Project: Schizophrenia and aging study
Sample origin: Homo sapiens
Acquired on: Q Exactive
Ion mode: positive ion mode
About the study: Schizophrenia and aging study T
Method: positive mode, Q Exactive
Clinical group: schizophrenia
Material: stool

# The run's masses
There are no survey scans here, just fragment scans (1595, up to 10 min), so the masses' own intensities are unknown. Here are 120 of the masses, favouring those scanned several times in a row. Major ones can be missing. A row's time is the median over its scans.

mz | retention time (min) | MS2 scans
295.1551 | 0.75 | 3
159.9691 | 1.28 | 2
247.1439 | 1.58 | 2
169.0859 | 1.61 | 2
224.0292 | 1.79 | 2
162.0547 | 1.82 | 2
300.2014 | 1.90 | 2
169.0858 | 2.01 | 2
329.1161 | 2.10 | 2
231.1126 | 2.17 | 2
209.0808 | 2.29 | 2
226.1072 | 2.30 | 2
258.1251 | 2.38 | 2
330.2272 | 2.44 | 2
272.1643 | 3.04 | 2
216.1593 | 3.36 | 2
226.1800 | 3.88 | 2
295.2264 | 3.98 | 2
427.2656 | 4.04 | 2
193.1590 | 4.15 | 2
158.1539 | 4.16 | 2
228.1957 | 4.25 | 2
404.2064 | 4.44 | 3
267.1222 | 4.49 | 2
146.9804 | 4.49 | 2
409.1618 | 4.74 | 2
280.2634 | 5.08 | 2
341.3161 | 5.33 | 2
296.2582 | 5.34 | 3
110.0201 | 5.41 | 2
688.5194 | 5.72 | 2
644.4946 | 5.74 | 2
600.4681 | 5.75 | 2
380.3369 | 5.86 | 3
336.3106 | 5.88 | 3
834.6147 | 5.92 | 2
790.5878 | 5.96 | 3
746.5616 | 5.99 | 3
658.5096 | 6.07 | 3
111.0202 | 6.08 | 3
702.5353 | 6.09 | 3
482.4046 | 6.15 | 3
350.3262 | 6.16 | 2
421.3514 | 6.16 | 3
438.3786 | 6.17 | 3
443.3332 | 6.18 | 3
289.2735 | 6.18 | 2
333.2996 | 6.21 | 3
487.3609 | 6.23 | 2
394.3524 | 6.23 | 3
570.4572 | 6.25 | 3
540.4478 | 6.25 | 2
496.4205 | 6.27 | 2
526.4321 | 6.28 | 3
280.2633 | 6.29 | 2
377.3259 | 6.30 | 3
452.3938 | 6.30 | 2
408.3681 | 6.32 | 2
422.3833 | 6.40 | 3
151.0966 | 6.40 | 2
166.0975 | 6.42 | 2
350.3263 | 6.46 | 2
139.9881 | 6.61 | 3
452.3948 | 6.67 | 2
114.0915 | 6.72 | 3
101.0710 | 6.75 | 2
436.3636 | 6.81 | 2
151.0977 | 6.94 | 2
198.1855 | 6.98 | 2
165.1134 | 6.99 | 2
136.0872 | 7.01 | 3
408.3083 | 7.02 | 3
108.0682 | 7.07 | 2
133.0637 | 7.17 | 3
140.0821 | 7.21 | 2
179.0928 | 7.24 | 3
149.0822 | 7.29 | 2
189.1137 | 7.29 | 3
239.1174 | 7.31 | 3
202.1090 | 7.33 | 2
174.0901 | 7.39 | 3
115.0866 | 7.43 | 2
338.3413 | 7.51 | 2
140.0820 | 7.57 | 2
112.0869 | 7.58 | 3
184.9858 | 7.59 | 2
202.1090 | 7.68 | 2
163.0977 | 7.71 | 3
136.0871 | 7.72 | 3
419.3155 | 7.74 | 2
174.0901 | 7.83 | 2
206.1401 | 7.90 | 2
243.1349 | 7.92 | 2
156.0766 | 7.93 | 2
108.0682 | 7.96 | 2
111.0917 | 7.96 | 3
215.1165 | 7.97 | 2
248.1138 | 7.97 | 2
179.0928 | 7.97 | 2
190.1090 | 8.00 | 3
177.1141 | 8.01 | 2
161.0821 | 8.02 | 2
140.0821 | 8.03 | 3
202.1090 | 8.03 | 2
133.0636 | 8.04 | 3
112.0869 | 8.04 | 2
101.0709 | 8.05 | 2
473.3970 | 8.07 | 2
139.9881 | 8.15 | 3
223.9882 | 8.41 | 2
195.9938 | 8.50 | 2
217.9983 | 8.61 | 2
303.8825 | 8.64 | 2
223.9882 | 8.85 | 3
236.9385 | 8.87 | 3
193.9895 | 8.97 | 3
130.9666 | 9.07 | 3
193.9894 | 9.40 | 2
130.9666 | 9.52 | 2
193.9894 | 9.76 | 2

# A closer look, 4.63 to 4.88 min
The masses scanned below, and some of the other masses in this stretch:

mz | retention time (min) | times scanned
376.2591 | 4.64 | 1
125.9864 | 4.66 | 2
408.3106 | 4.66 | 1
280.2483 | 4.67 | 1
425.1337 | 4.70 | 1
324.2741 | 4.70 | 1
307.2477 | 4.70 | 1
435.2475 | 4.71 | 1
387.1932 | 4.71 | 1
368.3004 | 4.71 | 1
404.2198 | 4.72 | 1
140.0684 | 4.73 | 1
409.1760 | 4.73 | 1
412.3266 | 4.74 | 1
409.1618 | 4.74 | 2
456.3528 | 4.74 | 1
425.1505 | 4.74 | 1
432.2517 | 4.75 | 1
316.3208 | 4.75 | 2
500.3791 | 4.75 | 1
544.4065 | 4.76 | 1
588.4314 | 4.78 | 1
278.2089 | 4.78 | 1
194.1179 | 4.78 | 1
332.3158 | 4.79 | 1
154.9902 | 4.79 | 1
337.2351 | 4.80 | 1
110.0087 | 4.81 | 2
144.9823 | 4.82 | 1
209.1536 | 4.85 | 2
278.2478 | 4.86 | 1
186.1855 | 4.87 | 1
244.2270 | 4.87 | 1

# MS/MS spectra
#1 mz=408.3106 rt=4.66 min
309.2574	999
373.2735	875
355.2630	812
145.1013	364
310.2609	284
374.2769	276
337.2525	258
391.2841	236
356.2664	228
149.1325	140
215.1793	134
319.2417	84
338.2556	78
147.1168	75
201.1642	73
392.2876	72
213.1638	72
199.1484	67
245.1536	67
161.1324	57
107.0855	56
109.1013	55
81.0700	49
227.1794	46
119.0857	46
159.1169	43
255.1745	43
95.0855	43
Tentative: 12-Ketolithocholic acid (C24H38O4, [M+NH4]+), C12CC(=O)C3(C)C(C(C)CCC(=O)O)CCC3C1CCC1CC(O)CCC12C, or a close isomer.
Annotated peaks: 81.0700: C6H9+; 95.0855: C7H11+; 107.0855: C8H11+; 109.1013: C8H13+; 119.0857: C9H11+; 145.1013: C11H13+; 147.1168: C11H15+; 149.1325: C11H17+; 159.1169: C12H15+; 161.1324: C12H17+; 199.1484: C15H19+; 201.1642: C15H21+; 213.1638: C16H21+; 215.1793: C16H23+; 309.2574: C23H33+; 337.2525: C24H33O+; 355.2630: C24H35O2+ (loss of 2 H2O + NH3); 373.2735: C24H37O3+ (loss of H2O + NH3); 391.2841: C24H39O4+ (loss of NH3)

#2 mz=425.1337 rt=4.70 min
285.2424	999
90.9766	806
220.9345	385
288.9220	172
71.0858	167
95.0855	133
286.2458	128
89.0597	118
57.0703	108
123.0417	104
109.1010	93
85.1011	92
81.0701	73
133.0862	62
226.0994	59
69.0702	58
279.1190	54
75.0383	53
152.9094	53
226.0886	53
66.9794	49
Fragments with one fitting formula: 133.0862 C6H13O3+, 109.1010 C8H13+, 95.0855 C7H11+, 89.0597 C4H9O2+, 85.1011 C6H13+, 81.0701 C6H9+, 71.0858 C5H11+, 69.0702 C5H9+, 57.0703 C4H9+.

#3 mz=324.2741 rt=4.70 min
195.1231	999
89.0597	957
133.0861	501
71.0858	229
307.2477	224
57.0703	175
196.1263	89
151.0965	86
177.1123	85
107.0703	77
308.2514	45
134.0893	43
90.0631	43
[M+NH4]+ of C16H34O5; best candidate, uncertain: CCCCCCCCOCCOCCOCCOCCO. Confidence 0.64.
Candidates for C16H34O5 [M+NH4]+, with the chance of each: CCCCCCCCOCCOCCOCCOCCO: 64%; not listed: 36%
Annotated peaks: 57.0703: C4H9+; 71.0858: C5H11+; 89.0597: C4H9O2+; 107.0703: C4H11O3+; 133.0861: C6H13O3+; 151.0965: C6H15O4+; 177.1123: C8H17O4+; 195.1231: C8H19O5+; 307.2477: C16H35O5+ (loss of NH3)

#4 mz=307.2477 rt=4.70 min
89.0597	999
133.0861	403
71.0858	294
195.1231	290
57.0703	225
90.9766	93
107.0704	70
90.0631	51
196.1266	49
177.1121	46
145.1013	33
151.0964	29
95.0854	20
Appears at about the same time as scan 3, and together they fit one molecule, C16H34O5, as [M+NH4]+ there and [M+H]+ here. Likely CCCCCCCCOCCOCCOCCOCCO (C16H34O5, [M+H]+). Confidence 0.82.
Candidates for C16H34O5 [M+H]+, with the chance of each: CCCCCCCCOCCOCCOCCOCCO: 82%; not listed: 18%
Annotated peaks: 57.0703: C4H9+ (piece *CCCC); 71.0858: C5H11+ (piece *CCCCC); 89.0597: C4H9O2+ (piece *CCOCCO); 107.0704: C4H11O3+ (piece *OCCOCCO); 133.0861: C6H13O3+ (piece *CCOCCOCCO); 177.1121: C8H17O4+ (piece *CCOCCOCCOCCO); 195.1231: C8H19O5+ (piece *OCCOCCOCCOCCO)

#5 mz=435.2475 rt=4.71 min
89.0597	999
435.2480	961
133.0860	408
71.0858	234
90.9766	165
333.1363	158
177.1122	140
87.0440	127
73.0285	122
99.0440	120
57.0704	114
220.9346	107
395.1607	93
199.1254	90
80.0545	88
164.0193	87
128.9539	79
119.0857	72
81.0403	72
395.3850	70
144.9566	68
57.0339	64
Elutes with scan 1, and together they fit one molecule, C24H38O4, as [M+NH4]+ there and [M+2Na-H]+ here. Without that clue: Fragments with one fitting formula: 133.0860 C6H13O3+, 119.0857 C9H11+, 99.0440 C5H7O2+, 89.0597 C4H9O2+, 87.0440 C4H7O2+, 73.0285 C3H5O2+, 71.0858 C5H11+, 57.0704 C4H9+, 57.0339 C3H5O+. Possible markers: 133.0860 (polyethylene glycol unit), 89.0597 (polyethylene glycol unit).

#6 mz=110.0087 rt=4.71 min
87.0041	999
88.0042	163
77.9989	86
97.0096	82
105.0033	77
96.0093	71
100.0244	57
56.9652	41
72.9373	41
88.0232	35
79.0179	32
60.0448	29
Likely magnesium adduct ion: MgC3H4NO2+. Confidence 0.94.

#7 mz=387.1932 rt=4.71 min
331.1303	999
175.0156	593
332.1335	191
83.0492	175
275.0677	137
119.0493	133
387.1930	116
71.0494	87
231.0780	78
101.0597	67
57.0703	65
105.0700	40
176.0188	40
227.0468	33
Ranked ion formulas (unconfirmed): C19H32O6P+, score 0.40. Neutral losses: C4H8 to 331.1303. Fragments with one fitting formula: 101.0597 C5H9O2+, 83.0492 C5H7O+, 71.0494 C4H7O+, 57.0703 C4H9+.

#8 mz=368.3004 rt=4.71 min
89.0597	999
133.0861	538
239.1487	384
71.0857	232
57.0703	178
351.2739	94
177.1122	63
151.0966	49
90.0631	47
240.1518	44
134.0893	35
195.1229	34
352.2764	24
Likely 3,6,9,12,15-Pentaoxatricosan-1-ol, CCCCCCCCOCCOCCOCCOCCOCCO (C18H38O6, [M+NH4]+). Confidence 0.71. Likely class: Organooxygen compounds.
Candidates for C18H38O6 [M+NH4]+, with the chance of each: 3,6,9,12,15-Pentaoxatricosan-1-ol, CCCCCCCCOCCOCCOCCOCCOCCO: 71%; not listed: 29%
Annotated peaks: 57.0703: C4H9+ (piece *CCCC); 71.0857: C5H11+ (piece *CCCCC); 89.0597: C4H9O2+ (piece *CCOCCO); 133.0861: C6H13O3+ (piece *CCOCCOCCO); 151.0966: C6H15O4+ (piece *OCCOCCOCCO); 177.1122: C8H17O4+ (piece *CCOCCOCCOCCO); 239.1487: C10H23O6+ (piece *OCCOCCOCCOCCOCCO); 351.2739: C18H39O6+ (loss of NH3)

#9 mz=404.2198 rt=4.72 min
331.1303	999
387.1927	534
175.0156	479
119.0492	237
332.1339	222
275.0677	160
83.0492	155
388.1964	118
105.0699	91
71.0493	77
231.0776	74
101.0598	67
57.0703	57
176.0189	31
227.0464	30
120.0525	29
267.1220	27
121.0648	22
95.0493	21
Likely metal adduct ion. Confidence 0.57.

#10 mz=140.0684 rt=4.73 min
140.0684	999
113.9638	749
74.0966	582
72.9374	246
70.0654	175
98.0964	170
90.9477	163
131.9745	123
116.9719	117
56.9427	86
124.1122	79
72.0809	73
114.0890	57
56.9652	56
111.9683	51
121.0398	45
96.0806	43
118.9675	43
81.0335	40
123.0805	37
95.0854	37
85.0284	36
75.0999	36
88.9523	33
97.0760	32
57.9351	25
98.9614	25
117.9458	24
Fragments with one fitting formula: 72.0809 C4H10N+, 70.0654 C4H8N+. Possible markers: 70.0654 (proline immonium).

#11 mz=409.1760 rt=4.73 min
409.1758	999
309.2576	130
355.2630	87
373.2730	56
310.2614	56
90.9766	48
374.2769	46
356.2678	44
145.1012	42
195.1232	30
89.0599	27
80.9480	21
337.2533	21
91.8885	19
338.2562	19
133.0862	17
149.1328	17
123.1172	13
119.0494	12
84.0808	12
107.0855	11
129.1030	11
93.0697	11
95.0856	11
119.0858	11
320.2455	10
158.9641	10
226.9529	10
Fragments with one fitting formula: 149.1328 C11H17+, 145.1012 C11H13+, 133.0862 C6H13O3+, 123.1172 C9H15+, 119.0858 C9H11+, 107.0855 C8H11+, 95.0856 C7H11+, 93.0697 C7H9+, 89.0599 C4H9O2+, 84.0808 C5H10N+. Possible markers: 89.0599 (polyethylene glycol unit).

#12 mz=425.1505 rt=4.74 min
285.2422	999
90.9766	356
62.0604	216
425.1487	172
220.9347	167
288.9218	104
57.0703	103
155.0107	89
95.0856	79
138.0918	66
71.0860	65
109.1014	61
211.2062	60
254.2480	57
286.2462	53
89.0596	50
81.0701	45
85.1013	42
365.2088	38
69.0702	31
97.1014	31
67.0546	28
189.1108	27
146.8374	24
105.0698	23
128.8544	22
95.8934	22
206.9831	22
Fragments with one fitting formula: 138.0918 C8H12NO+, 109.1014 C8H13+, 95.0856 C7H11+, 89.0596 C4H9O2+, 71.0860 C5H11+, 62.0604 C2H8NO+, 57.0703 C4H9+.

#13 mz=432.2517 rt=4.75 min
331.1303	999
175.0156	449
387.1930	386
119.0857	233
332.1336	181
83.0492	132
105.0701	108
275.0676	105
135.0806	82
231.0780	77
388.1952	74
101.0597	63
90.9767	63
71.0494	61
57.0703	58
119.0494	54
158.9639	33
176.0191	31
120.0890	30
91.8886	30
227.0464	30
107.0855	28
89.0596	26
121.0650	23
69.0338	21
Fragments with one fitting formula: 135.0806 C9H11O+, 119.0857 C9H11+, 105.0701 C8H9+, 101.0597 C5H9O2+, 83.0492 C5H7O+, 71.0494 C4H7O+, 57.0703 C4H9+.

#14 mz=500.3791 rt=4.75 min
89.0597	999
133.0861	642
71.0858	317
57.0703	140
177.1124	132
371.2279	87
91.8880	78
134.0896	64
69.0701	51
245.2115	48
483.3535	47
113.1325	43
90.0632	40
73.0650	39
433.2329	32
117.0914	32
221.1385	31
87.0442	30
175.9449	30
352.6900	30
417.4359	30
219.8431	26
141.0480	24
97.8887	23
[M+NH4]+ of C24H50O9; best candidate, uncertain: CCCCCCCCOCCOCCOCCOCCOCCOCCOCCOCCO. Confidence 0.64. Likely class: Organooxygen compounds.
Candidates for C24H50O9 [M+NH4]+, with the chance of each: CCCCCCCCOCCOCCOCCOCCOCCOCCOCCOCCO: 64%; not listed: 36%
Annotated peaks: 57.0703: C4H9+; 69.0701: C5H9+; 71.0858: C5H11+; 89.0597: C4H9O2+; 113.1325: C8H17+; 133.0861: C6H13O3+; 177.1124: C8H17O4+; 245.2115: C14H29O3+; 371.2279: C16H35O9+; 483.3535: C24H51O9+ (loss of NH3)

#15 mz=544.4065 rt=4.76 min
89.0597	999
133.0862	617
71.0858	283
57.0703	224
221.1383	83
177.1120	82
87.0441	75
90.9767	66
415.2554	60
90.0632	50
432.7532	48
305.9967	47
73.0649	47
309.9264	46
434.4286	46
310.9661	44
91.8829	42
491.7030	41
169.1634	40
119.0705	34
[M+NH4]+ of C26H54O10; best candidate, uncertain: CCCCCCCCOCCOCCOCCOCCOCCOCCOCCOCCOCCO. Confidence 0.56. Likely class: Organooxygen compounds.
Candidates for C26H54O10 [M+NH4]+, with the chance of each: CCCCCCCCOCCOCCOCCOCCOCCOCCOCCOCCOCCO: 56%; CCCCC(CC)COCCOCCOCCOCCOCCOCCOCCOCCOCCO: 7%; not listed: 37%
Annotated peaks: 57.0703: C4H9+; 71.0858: C5H11+; 73.0649: C4H9O+; 87.0441: C4H7O2+; 89.0597: C4H9O2+; 133.0862: C6H13O3+; 177.1120: C8H17O4+; 221.1383: C10H21O5+

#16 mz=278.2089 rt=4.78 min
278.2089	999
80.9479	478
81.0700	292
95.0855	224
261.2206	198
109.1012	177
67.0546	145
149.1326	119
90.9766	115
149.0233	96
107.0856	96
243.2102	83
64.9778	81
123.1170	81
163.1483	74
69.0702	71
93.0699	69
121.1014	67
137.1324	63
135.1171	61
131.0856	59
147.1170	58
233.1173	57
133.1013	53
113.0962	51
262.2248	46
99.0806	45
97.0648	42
The ion is C15H29NNaO2+. This ion alone may not settle the call. Confidence 0.98.
Annotated peaks: 67.0546: C5H7+; 69.0702: C5H9+; 81.0700: C6H9+; 93.0699: C7H9+; 95.0855: C7H11+; 97.0648: C6H9O+; 99.0806: C6H11O+; 107.0856: C8H11+; 109.1012: C8H13+; 113.0962: C7H13O+; 121.1014: C9H13+; 123.1170: C9H15+; 131.0856: C10H11+; 133.1013: C10H13+; 135.1171: C10H15+; 137.1324: C10H17+; 147.1170: C11H15+; 149.1326: C11H17+; 163.1483: C12H19+; 278.2089: C15H29NNaO2+ (precursor)

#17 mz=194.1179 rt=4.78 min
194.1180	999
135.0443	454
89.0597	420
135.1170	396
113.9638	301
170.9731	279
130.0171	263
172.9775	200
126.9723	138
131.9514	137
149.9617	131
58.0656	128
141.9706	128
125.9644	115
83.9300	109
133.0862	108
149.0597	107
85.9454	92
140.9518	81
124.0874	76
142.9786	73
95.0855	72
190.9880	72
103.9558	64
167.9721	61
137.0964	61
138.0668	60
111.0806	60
The ion is C11H16NO2+. This scan alone may not settle the call.

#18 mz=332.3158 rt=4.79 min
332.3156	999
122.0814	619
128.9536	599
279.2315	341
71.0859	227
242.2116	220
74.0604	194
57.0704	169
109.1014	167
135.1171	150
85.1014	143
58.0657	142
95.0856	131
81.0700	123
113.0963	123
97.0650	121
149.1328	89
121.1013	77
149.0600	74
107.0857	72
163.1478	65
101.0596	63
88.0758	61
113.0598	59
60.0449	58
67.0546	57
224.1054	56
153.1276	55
Tentative composition C19H42NO3+. This scan alone may not settle the call. Confidence 0.88.
Candidates for C19H38O3 [M+NH4]+, with the chance of each: Methyl 12-hydroxyoctadecanoate, CCCCCCC(O)CCCCCCCCCCC(=O)OC: 4%; methyl 10-hydroxyoctadecanoate, CCCCCCCCC(O)CCCCCCCCC(=O)OC: 4%; methyl 13-hydroxyoctadecanoate, CCCCCC(O)CCCCCCCCCCCC(=O)OC: 3%; not listed: 89%
Annotated peaks: 57.0704: C4H9+; 58.0657: C3H8N+; 60.0449: C2H6NO+; 67.0546: C5H7+; 71.0859: C5H11+; 74.0604: C3H8NO+; 81.0700: C6H9+; 85.1014: C6H13+; 88.0758: C4H10NO+; 95.0856: C7H11+; 97.0650: C6H9O+; 101.0596: C5H9O2+; 107.0857: C8H11+; 109.1014: C8H13+; 113.0598: C6H9O2+; 113.0963: C7H13O+; 121.1013: C9H13+; 122.0814: C4H12NO3+; 135.1171: C10H15+; 149.1328: C11H17+; 153.1276: C10H17O+; 163.1478: C12H19+; 332.3156: C19H42NO3+ (precursor)

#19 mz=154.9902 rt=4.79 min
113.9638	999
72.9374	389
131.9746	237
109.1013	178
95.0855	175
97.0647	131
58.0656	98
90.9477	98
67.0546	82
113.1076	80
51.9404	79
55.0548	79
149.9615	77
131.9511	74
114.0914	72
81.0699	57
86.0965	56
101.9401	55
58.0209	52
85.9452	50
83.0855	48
Likely iron adduct ion: FeC4H7N2O+. Confidence 0.94.

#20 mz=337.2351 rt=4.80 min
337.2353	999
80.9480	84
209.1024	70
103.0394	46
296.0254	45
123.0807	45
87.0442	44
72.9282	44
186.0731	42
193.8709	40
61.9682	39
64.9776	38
Tentative composition C18H34NaO4+. This scan alone may not settle the call.

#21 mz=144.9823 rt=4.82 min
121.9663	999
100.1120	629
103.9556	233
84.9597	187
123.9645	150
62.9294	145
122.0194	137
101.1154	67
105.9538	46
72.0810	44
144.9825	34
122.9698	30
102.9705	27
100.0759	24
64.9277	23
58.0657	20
Likely inorganic or metal-containing ion. Confidence 0.80.

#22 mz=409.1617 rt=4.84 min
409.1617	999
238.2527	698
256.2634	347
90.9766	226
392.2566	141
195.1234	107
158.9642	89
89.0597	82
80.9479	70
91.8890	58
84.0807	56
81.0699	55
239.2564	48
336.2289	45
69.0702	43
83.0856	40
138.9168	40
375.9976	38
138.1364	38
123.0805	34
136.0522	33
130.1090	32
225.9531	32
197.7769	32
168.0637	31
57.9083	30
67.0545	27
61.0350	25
Tentative composition C22H26NaO6+. This scan alone may not settle the call. Some main peaks are unassigned, so the spectrum may be mixed.

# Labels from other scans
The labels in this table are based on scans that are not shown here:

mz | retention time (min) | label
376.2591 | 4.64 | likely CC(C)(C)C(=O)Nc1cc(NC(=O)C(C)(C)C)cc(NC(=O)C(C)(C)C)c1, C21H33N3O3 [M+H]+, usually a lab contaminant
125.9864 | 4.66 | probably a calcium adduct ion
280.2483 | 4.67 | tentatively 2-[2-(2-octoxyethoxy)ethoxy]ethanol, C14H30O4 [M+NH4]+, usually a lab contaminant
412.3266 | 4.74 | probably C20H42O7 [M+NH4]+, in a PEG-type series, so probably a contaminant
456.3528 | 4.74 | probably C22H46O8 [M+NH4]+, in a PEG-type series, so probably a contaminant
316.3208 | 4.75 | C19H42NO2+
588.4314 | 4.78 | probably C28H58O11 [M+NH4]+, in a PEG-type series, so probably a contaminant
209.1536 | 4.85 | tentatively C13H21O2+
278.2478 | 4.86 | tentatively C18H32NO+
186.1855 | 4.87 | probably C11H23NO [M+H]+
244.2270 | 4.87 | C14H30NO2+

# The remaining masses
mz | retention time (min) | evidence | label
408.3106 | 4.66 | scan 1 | tentatively 12-Ketolithocholic acid or an isomer, C24H38O4 [M+NH4]+
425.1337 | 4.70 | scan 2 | unlabelled
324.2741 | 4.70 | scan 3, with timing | probably [M+NH4]+ of the molecule that gives 307.2477 (likely CCCCCCCCOCCOCCOCCOCCO), usually a lab contaminant
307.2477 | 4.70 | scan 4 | likely CCCCCCCCOCCOCCOCCOCCO, C16H34O5 [M+H]+, usually a lab contaminant
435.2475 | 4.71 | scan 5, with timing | probably [M+2Na-H]+ of the molecule that gives 408.3106 (tentatively 12-Ketolithocholic acid or an isomer)
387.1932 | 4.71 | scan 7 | unlabelled
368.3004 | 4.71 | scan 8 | likely 3,6,9,12,15-Pentaoxatricosan-1-ol, C18H38O6 [M+NH4]+, usually a lab contaminant
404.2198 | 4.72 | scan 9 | probably a metal adduct ion
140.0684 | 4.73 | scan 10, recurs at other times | unlabelled (perhaps background, or a peak's tail)
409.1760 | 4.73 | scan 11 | unlabelled
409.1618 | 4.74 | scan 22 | tentatively C22H26NaO6+ (the spectrum may be mixed)
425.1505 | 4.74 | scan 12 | unlabelled
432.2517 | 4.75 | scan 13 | unlabelled
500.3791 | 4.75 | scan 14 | tentatively CCCCCCCCOCCOCCOCCOCCOCCOCCOCCOCCO, C24H50O9 [M+NH4]+, usually a lab contaminant
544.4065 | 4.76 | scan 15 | tentatively CCCCCCCCOCCOCCOCCOCCOCCOCCOCCOCCOCCO, C26H54O10 [M+NH4]+, usually a lab contaminant
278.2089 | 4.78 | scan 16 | probably C15H29NNaO2+
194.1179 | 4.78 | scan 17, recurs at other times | probably C11H16NO2+ (perhaps background, or a peak's tail)
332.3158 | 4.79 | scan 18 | tentatively C19H42NO3+
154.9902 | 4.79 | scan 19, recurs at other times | probably an iron adduct ion (perhaps background, or a peak's tail)
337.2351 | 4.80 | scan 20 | tentatively C18H34NaO4+
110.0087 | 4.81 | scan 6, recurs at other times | probably a magnesium adduct ion (perhaps background, or a peak's tail)
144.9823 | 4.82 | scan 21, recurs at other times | probably an inorganic or metal-containing ion (perhaps background, or a peak's tail)

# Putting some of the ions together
- At 4.66 min, 2 masses probably come from one molecule, tentatively 12-Ketolithocholic acid or an isomer (C24H38O4): 408.3106 [M+NH4]+ and 435.2475 [M+2Na-H]+.
- At 4.70 min, 2 masses probably come from one molecule, likely CCCCCCCCOCCOCCOCCOCCO (C16H34O5), usually a lab contaminant: 307.2477 [M+H]+ and 324.2741 [M+NH4]+.